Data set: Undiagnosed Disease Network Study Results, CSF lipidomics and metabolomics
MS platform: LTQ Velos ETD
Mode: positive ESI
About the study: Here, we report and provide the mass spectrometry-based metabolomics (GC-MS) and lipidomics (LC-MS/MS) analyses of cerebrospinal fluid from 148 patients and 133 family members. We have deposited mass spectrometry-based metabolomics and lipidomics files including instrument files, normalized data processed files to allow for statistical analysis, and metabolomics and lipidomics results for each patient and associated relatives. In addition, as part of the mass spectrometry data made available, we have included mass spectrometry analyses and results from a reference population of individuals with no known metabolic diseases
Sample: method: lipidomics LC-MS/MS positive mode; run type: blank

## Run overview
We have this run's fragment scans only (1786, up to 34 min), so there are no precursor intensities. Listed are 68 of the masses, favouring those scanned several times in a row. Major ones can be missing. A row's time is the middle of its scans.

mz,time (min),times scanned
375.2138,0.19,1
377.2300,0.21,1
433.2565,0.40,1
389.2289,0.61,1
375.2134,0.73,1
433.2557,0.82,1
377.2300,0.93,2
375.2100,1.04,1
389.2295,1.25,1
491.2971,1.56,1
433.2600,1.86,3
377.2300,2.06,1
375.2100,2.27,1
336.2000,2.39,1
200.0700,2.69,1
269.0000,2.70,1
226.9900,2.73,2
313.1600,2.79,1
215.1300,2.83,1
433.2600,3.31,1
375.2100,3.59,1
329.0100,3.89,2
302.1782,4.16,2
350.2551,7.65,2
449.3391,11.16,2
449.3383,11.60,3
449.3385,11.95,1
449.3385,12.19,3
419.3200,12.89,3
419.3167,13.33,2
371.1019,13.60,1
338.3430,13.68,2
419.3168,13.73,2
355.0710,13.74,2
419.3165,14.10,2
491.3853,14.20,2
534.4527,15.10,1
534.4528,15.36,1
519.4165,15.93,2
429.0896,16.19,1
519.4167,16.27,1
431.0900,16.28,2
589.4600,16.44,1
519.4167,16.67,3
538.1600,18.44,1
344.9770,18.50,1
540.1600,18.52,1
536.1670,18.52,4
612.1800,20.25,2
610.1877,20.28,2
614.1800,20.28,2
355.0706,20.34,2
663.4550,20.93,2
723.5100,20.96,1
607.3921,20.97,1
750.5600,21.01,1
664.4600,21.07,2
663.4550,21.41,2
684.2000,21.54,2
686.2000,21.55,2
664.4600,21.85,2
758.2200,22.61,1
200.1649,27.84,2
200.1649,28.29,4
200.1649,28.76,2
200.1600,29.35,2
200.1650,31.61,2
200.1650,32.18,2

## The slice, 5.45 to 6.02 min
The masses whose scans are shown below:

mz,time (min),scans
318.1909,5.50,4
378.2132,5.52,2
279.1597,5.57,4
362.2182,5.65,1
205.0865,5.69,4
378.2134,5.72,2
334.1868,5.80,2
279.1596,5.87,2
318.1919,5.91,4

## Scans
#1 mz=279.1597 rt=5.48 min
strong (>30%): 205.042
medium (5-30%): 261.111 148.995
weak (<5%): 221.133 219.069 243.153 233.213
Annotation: Composition C16H23O4+; not identified further. A better scan would help confirm this. Some main peaks are unassigned, so the spectrum may be mixed.

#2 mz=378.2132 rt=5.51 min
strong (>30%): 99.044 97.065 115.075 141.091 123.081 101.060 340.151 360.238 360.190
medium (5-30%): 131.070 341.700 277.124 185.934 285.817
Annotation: Ion formula probably C17H32NO8+. This spectrum alone may not be enough to confirm it.
Assigned peaks:
  141.091: C8H13O2+
  131.070: C6H11O3+
  123.081: C8H11O+
  115.075: C6H11O2+
  101.060: C5H9O2+
  99.044: C5H7O2+
  97.065: C6H9O+

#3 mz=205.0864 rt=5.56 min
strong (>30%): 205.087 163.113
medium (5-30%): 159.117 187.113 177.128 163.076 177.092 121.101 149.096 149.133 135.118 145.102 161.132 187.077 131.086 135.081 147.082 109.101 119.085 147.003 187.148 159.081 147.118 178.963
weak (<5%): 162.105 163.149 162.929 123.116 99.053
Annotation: Ion formula probably C12H13O3+. A better scan would help confirm this.

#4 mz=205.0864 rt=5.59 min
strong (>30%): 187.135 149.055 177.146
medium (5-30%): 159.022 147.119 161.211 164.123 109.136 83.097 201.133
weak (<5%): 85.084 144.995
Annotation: Ion formula probably C12H13O3+. A better scan would help confirm this. Some main peaks are unassigned, so the spectrum may be mixed.

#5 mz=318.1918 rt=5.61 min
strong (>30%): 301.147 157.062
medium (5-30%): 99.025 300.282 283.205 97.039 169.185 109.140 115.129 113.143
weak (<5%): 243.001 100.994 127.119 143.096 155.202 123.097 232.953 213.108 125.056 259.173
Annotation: Composition C15H28NO6+; not identified further. A better scan would help confirm this. Some main peaks are unassigned, so the spectrum may be mixed.

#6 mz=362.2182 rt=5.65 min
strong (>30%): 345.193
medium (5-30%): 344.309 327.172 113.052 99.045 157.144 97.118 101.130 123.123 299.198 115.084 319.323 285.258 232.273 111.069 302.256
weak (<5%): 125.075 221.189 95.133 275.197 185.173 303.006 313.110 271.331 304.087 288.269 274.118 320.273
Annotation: Precursor loses NH3 to 345.193. No confident formula. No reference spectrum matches.

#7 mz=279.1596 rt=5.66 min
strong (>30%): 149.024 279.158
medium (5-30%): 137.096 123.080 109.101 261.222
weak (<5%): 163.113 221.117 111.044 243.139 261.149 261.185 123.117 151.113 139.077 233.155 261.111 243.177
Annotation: Ion C16H23O4+, likely [M+H]+ of C16H22O4; structure open.
Assigned peaks:
  279.158: precursor
  261.149: C16H21O3+ (H2O lost)
  243.139: C16H19O2+ (2 H2O lost)
  221.117: C13H17O3+ (C3H6O lost)
  163.113: C11H15O+
  149.024: C8H5O3+
  137.096: C9H13O+
  123.080: C8H11O+
  111.044: C6H7O2+
  109.101: C8H13+
Ranked candidates for C16H22O4 [M+H]+:
  Dibutyl phthalate, CCCCOC(=O)c1ccccc1C(=O)OCCCC 16%
  bis(prop-1-ynyl) decanedioate, CC#COC(=O)CCCCCCCCC(=O)OC#CC 5%
  Diisobutyl phthalate, CC(C)COC(=O)c1ccccc1C(=O)OCC(C)C 4%
  Octyl hydrogen phthalate, CCCCCCCCOC(=O)c1ccccc1C(=O)O 3%
  bis(but-2-ynyl) octanedioate, CC#CCOC(=O)CCCCCCC(=O)OCC#CC 3%
  none of these 69%

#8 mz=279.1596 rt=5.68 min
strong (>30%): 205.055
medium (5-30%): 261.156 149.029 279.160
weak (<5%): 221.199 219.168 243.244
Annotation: Ion formula probably C16H23O4+. A better scan would help confirm this. Some main peaks are unassigned, so the spectrum may be mixed.

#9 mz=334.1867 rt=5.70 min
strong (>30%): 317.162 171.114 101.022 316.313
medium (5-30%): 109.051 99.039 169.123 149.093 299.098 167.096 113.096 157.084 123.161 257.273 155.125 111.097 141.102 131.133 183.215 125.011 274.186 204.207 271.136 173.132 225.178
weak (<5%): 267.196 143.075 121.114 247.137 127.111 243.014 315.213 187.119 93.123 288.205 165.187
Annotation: Precursor loses NH3 to 317.162. No confident formula. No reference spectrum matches.

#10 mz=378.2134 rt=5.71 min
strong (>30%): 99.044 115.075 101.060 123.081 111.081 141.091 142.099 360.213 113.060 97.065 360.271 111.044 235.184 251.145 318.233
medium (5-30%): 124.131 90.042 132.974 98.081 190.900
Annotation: Ion formula probably C17H32NO8+. This spectrum alone may not be enough to confirm it.
Assigned peaks:
  141.091: C8H13O2+
  123.081: C8H11O+
  115.075: C6H11O2+
  113.060: C6H9O2+
  111.081: C7H11O+
  111.044: C6H7O2+
  101.060: C5H9O2+
  99.044: C5H7O2+
  97.065: C6H9O+

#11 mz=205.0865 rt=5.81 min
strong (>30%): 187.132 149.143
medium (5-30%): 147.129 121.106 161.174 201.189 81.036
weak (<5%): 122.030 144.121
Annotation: Ion formula probably C12H13O3+. A better scan would help confirm this. Some main peaks are unassigned, so the spectrum may be mixed.

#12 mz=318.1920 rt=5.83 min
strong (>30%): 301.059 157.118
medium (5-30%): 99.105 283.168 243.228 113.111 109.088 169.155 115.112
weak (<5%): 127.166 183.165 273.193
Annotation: Composition C15H28NO6+; not identified further. A better scan would help confirm this. Some main peaks are unassigned, so the spectrum may be mixed.

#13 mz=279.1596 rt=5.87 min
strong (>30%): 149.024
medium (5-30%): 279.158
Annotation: [M+H]+ of C16H22O4; a weak lead is Dibutyl phthalate, CCCCOC(=O)c1ccccc1C(=O)OCCCC or something close to it. Likely class: Benzene and substituted derivatives.
Assigned peaks:
  279.158: precursor
  149.024: C8H5O3+

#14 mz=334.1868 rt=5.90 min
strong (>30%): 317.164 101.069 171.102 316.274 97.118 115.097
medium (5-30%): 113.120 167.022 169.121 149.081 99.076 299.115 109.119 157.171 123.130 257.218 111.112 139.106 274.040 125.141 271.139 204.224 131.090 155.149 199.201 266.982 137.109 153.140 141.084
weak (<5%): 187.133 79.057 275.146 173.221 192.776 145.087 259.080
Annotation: Small ions: 157.171 C9H21N2+, 153.140 C9H17N2+, 115.097 C4H11N4+. Tentative formulas, best first: C16H24N5O3+, score 0.50. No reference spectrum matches.

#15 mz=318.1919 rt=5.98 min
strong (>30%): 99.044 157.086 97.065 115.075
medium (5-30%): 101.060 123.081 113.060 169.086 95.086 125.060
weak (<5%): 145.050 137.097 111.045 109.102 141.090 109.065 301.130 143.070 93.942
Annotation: Ion C15H28NO6+, likely [M+NH4]+ of C15H24O6; structure open.
Assigned peaks:
  169.086: C9H13O3+
  157.086: C8H13O3+
  145.050: C6H9O4+
  137.097: C9H13O+
  125.060: C7H9O2+
  123.081: C8H11O+
  115.075: C6H11O2+
  113.060: C6H9O2+
  111.045: C6H7O2+
  101.060: C5H9O2+
  99.044: C5H7O2+
  97.065: C6H9O+
  95.086: C7H11+
Ranked candidates for C15H24O6 [M+NH4]+:
  CC=COC1C(C2COC(C)(C)O2)OC2OC(C)(C)OC21 11%
  none of these 89%

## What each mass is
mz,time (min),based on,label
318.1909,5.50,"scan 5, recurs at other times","probably C15H28NO6+ (the spectrum may be mixed) (perhaps background, or a peak's tail)"
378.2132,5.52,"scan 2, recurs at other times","tentatively C17H32NO8+ (perhaps background, or a peak's tail)"
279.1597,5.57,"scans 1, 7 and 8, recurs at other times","probably C16H22O4 [M+H]+ (perhaps background, or a peak's tail)"
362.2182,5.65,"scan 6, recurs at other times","unlabelled (perhaps background, or a peak's tail)"
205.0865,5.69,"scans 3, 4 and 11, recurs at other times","tentatively C12H13O3+ (perhaps background, or a peak's tail)"
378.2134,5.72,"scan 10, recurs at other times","tentatively C17H32NO8+ (perhaps background, or a peak's tail)"
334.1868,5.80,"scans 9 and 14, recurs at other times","unlabelled (perhaps background, or a peak's tail)"
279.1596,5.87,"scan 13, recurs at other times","tentatively Dibutyl phthalate or an isomer, C16H22O4 [M+H]+, usually a lab contaminant (perhaps background, or a peak's tail)"
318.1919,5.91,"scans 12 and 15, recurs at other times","probably C15H24O6 [M+NH4]+ (perhaps background, or a peak's tail)"